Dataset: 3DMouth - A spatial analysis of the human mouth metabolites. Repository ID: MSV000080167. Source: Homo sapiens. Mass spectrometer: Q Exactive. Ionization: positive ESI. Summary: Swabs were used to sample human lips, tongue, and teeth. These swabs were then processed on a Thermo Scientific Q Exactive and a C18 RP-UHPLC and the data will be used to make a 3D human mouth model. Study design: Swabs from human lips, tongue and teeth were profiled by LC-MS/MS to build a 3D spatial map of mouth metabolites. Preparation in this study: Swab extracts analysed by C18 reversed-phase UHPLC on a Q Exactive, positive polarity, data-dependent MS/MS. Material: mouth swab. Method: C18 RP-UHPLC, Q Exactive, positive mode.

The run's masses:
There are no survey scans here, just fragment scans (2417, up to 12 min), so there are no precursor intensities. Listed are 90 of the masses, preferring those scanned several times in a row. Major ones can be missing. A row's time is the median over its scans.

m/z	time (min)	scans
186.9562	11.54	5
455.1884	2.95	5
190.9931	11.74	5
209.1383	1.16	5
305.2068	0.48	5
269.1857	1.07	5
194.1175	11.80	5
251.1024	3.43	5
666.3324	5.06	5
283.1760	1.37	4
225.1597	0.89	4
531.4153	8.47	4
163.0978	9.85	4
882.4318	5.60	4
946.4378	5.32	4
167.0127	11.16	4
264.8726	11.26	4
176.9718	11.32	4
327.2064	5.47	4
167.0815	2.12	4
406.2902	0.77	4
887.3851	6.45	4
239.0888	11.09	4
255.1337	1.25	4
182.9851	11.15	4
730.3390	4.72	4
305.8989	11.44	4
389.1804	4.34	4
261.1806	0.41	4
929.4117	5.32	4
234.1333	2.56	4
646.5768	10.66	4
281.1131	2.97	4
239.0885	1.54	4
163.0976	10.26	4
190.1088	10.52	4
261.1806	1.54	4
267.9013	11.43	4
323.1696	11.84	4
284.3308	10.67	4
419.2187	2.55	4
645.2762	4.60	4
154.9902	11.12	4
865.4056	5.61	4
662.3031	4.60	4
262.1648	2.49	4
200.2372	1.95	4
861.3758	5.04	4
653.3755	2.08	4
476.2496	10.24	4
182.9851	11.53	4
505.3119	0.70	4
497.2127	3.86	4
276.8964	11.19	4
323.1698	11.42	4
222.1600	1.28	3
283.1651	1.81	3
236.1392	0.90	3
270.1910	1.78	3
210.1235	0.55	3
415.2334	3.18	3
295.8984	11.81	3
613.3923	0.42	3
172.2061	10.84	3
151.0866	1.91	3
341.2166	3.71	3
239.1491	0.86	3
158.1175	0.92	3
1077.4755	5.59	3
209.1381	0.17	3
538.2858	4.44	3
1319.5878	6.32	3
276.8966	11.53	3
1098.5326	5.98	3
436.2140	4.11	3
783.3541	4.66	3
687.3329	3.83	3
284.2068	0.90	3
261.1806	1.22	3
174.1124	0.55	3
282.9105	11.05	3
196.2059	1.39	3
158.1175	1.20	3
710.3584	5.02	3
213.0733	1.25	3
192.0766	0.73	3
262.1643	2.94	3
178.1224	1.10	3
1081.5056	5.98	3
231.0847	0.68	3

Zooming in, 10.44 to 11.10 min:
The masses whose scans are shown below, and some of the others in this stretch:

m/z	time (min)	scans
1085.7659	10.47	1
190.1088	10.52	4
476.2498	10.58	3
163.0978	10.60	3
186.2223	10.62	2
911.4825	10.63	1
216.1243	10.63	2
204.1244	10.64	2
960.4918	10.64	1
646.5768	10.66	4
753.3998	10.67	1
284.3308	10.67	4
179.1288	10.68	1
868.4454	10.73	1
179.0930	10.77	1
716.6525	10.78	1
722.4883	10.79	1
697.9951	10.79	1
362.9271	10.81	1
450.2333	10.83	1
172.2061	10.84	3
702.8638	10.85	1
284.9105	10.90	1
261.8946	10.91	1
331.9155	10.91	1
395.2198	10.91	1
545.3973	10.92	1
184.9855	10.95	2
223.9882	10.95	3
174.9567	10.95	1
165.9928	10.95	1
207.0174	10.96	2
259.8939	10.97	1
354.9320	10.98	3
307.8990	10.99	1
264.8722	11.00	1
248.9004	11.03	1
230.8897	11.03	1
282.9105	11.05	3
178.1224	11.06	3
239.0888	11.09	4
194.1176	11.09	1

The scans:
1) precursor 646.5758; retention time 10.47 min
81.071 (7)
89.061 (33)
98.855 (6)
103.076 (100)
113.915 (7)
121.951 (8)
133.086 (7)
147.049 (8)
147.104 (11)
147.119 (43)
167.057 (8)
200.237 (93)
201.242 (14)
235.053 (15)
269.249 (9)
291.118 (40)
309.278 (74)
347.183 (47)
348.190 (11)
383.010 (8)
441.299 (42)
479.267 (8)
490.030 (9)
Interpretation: Ion formula probably C41H76NO4+. This scan alone may not settle the call. Confidence 0.70.
Assigned peaks: 309.278 C20H37O2+; 269.249 C17H33O2+; 200.237 C13H30N+; 147.119 C11H15+; 103.076 C5H11O2+; 81.071 C6H9+

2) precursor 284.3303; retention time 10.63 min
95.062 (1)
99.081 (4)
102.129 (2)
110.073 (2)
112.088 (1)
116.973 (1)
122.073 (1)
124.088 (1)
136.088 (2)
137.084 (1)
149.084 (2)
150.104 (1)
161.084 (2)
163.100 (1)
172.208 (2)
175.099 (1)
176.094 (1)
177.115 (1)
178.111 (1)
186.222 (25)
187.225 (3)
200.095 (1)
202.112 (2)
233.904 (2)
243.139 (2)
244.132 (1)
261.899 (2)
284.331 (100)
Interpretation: Ion formula probably C19H42N+. This scan alone may not settle the call. Confidence 0.81.
Assigned peaks: 284.331 C19H42N+ (precursor); 186.222 C12H28N+ (loss of C7H14); 172.208 C11H26N+; 102.129 C6H16N+

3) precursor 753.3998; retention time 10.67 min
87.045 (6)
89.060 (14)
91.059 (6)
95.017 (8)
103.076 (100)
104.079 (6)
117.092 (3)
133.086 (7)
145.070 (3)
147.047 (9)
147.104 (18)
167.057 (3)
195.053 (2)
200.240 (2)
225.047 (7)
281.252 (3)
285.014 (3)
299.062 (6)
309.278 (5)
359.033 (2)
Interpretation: Low-mass fragments fit 89.060 C4H9O2+, 87.045 C4H7O2+. No formula scored well. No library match.

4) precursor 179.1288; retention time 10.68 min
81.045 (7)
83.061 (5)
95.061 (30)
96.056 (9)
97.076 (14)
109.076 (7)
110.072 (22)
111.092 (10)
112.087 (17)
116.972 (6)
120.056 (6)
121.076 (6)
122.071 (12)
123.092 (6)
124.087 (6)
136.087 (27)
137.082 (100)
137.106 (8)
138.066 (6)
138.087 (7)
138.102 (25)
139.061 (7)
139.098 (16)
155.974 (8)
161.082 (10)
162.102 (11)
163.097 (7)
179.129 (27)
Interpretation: Ion formula C9H15N4+; adduct and structure open. This scan alone may not settle the call. Confidence 0.97.
Assigned peaks: 179.129 C9H15N4+ (precursor); 163.097 C8H11N4+ (loss of CH4); 162.102 C9H12N3+ (loss of NH3); 139.098 C6H11N4+ (loss of C3H4); 138.102 C7H12N3+ (loss of C2H3N); 137.082 C6H9N4+ (loss of C3H6); 136.087 C7H10N3+ (loss of C2H5N); 124.087 C6H10N3+ (loss of C3H5N); 123.092 C7H11N2+ (loss of C2H4N2); 122.071 C6H8N3+ (loss of C3H7N); 121.076 C7H9N2+ (loss of C2H6N2); 120.056 C6H6N3+ (loss of C3H9N); 112.087 C5H10N3+ (loss of C4H5N); 111.092 C6H11N2+ (loss of C3H4N2); 110.072 C5H8N3+ (loss of C4H7N); 109.076 C6H9N2+ (loss of C3H6N2); 97.076 C5H9N2+ (loss of C4H6N2); 96.056 C4H6N3+ (loss of C5H9N); 95.061 C5H7N2+ (loss of C4H8N2); 83.061 C4H7N2+ (loss of C5H8N2); 81.045 C4H5N2+ (loss of C5H10N2)

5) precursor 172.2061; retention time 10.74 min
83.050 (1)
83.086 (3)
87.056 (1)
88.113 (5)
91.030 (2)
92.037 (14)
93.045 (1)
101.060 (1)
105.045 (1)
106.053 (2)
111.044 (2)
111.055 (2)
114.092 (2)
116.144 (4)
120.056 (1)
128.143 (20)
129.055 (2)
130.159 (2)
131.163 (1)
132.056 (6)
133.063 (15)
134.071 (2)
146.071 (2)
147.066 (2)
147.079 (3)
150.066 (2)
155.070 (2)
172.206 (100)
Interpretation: Ion formula probably C11H26N+. This scan alone may not settle the call.

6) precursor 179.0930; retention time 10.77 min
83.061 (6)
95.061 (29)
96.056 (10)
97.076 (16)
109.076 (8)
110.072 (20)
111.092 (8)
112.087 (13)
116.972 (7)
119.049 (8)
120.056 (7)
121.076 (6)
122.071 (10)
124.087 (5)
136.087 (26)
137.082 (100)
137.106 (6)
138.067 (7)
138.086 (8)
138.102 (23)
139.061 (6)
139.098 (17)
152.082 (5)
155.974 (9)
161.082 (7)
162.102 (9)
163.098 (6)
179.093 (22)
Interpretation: Likely formula C8H10N4O ([M+H]+, ion C8H11N4O+). Confidence 0.83.
Assigned peaks: 179.093 C8H11N4O+ (precursor); 161.082 C8H9N4+ (loss of H2O); 152.082 C7H10N3O+ (loss of HCN); 139.061 C5H7N4O+ (loss of C3H4); 138.067 C6H8N3O+ (loss of C2H3N); 137.082 C6H9N4+ (loss of C2H2O); 136.087 C7H10N3+ (loss of HNCO); 124.087 C6H10N3+ (loss of C2HNO); 122.071 C6H8N3+ (loss of C2H3NO); 121.076 C7H9N2+ (loss of CH2N2O); 120.056 C6H6N3+ (loss of C2H5NO); 112.087 C5H10N3+ (loss of C3HNO); 111.092 C6H11N2+ (loss of C2N2O); 110.072 C5H8N3+ (loss of C3H3NO); 109.076 C6H9N2+ (loss of C2H2N2O); 97.076 C5H9N2+ (loss of C3H2N2O); 96.056 C4H6N3+ (loss of C4H5NO); 95.061 C5H7N2+ (loss of C3H4N2O); 83.061 C4H7N2+ (loss of C4H4N2O)

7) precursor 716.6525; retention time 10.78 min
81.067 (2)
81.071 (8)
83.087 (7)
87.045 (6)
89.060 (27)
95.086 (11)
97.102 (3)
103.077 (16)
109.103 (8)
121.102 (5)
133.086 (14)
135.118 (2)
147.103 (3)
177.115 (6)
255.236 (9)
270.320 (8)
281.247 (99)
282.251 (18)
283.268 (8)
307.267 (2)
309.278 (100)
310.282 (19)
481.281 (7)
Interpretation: Low-mass fragments fit 121.102 C9H13+, 109.103 C8H13+, 103.077 C5H11O2+, 95.086 C7H11+, 89.060 C4H9O2+, 87.045 C4H7O2+, 83.087 C6H11+, 81.071 C6H9+. Commonly read as 89.060 (polyethylene glycol unit), though other structures fit. No formula scored well. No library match.

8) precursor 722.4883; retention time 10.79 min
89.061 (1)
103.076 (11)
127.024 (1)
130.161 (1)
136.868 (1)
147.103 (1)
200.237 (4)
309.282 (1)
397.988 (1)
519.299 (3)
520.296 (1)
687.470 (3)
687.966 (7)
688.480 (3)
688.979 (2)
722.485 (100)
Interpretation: Low-mass fragments fit 130.161 C8H20N+, 89.061 C4H9O2+. No formula scored well. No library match.

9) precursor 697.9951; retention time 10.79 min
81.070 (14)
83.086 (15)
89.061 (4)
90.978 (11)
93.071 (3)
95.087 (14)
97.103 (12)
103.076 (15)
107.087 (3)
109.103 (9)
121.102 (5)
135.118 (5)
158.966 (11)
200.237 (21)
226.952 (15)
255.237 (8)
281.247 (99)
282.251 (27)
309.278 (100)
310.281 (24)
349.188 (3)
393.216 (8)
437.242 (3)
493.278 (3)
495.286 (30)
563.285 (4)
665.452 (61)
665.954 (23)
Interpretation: Low-mass fragments fit 121.102 C9H13+, 109.103 C8H13+, 97.103 C7H13+, 95.087 C7H11+, 83.086 C6H11+, 81.070 C6H9+. No formula scored well. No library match.

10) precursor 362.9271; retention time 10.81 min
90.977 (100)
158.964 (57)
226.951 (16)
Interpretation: Likely salt cluster ion. Confidence 0.80.

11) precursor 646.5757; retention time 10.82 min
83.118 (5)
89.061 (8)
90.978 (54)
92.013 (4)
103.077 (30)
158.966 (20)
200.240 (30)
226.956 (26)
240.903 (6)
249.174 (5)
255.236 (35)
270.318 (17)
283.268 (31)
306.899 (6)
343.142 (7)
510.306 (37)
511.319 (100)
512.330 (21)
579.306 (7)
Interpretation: Likely inorganic or metal-containing ion. This scan alone may not settle the call. Confidence 0.78.

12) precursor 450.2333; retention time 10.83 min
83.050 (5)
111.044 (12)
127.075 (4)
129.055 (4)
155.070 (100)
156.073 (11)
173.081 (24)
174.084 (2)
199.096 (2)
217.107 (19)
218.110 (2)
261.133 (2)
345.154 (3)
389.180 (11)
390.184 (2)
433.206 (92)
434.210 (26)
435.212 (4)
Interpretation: Likely 1,4,7,14,17,20-hexaoxacyclohexacosane-8,13,21,26-tetrone, O=C1CCCCC(=O)OCCOCCOC(=O)CCCCC(=O)OCCOCCO1 (C20H32O10, [M+NH4]+). Confidence 0.74.
Ranked candidates for C20H32O10 [M+NH4]+: 74% 1,4,7,14,17,20-hexaoxacyclohexacosane-8,13,21,26-tetrone, O=C1CCCCC(=O)OCCOCCOC(=O)CCCCC(=O)OCCOCCO1; 26% not listed
Assigned peaks: 433.206 C20H33O10+ (loss of NH3); 389.180 C18H29O9+ (loss of C2H7NO); 217.107 C10H17O5+; 173.081 C8H13O4+; 127.075 C7H11O2+; 111.044 C6H7O2+; 83.050 C5H7O+

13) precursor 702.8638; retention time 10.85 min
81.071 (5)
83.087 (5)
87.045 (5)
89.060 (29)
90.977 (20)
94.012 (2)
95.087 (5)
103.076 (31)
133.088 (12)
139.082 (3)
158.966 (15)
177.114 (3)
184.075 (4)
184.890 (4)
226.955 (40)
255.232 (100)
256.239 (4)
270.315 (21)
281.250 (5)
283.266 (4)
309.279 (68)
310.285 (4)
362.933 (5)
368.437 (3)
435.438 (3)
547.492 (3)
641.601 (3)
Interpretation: Low-mass fragments fit 95.087 C7H11+, 89.060 C4H9O2+, 87.045 C4H7O2+, 81.071 C6H9+. Commonly read as 89.060 (polyethylene glycol unit), though other structures fit. No formula scored well. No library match.

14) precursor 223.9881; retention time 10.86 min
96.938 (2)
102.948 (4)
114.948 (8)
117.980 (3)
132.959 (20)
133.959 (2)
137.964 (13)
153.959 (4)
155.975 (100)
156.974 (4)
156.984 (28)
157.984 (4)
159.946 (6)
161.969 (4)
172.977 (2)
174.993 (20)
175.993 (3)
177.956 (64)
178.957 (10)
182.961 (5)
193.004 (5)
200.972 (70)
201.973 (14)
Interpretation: Likely inorganic or metal-containing ion. Confidence 0.80.

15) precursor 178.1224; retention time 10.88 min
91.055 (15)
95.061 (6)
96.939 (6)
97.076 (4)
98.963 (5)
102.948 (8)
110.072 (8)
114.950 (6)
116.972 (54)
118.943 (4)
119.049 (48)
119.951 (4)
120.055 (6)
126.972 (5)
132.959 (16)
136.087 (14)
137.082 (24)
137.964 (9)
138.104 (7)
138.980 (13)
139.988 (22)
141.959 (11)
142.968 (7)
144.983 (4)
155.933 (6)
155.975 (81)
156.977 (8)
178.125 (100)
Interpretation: Neutral losses: C3H9N to 119.049. Low-mass fragments fit 91.055 C7H7+. Commonly read as 91.055 (benzyl or tropylium), though other structures fit. No formula scored well. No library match.

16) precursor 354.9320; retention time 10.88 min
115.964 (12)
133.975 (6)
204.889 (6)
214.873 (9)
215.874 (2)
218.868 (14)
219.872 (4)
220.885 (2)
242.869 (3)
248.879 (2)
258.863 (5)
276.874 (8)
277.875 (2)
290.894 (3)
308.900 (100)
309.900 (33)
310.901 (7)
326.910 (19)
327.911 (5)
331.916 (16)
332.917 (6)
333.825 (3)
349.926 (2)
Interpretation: Likely inorganic or metal-containing ion. Confidence 0.80.

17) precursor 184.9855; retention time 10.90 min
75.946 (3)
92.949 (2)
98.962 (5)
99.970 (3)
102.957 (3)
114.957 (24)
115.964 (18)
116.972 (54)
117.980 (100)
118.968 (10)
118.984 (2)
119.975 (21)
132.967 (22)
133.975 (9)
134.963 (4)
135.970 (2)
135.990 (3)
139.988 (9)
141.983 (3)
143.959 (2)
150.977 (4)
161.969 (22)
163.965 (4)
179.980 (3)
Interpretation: Likely inorganic or metal-containing ion. Confidence 0.80.

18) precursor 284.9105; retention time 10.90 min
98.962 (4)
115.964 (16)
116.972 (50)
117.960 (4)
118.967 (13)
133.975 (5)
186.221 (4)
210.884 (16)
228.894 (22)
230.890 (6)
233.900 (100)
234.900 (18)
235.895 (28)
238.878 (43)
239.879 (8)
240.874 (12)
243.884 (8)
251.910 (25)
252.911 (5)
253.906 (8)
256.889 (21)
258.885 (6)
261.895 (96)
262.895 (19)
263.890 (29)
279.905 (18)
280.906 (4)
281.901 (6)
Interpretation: Likely inorganic or metal-containing ion. Confidence 0.80.

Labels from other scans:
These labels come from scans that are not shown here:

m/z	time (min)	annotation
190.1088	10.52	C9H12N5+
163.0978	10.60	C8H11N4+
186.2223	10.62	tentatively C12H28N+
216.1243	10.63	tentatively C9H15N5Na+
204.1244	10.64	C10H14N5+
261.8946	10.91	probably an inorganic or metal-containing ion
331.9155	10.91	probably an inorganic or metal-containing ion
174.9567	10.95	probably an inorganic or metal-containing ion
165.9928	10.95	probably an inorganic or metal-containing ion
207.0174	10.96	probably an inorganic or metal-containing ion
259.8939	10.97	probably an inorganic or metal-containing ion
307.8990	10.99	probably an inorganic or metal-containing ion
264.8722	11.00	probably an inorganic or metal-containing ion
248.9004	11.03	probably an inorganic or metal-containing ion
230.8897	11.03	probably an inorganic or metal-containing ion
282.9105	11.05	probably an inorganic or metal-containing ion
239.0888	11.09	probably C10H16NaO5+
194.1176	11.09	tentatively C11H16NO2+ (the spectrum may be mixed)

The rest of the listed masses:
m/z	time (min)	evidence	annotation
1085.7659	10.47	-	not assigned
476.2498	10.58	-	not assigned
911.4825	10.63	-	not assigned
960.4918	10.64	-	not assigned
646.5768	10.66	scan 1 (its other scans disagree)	tentatively C41H76NO4+
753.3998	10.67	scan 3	not assigned
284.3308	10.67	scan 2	tentatively C19H42N+
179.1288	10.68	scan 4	probably C9H15N4+
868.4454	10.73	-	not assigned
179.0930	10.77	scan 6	probably C8H10N4O [M+H]+
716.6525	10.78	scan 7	not assigned
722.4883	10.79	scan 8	not assigned
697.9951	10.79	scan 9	not assigned
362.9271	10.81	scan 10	probably a salt cluster ion
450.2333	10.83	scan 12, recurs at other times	likely 1,4,7,14,17,20-hexaoxacyclohexacosane-8,13,21,26-tetrone, C20H32O10 [M+NH4]+, usually a lab contaminant (perhaps background, or a peak's tail)
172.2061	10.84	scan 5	tentatively C11H26N+
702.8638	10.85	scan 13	not assigned
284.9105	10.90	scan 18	probably an inorganic or metal-containing ion
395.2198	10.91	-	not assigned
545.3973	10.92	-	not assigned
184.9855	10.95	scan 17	probably an inorganic or metal-containing ion
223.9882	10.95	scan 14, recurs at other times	probably an inorganic or metal-containing ion (perhaps background, or a peak's tail)
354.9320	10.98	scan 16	probably an inorganic or metal-containing ion
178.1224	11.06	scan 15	not assigned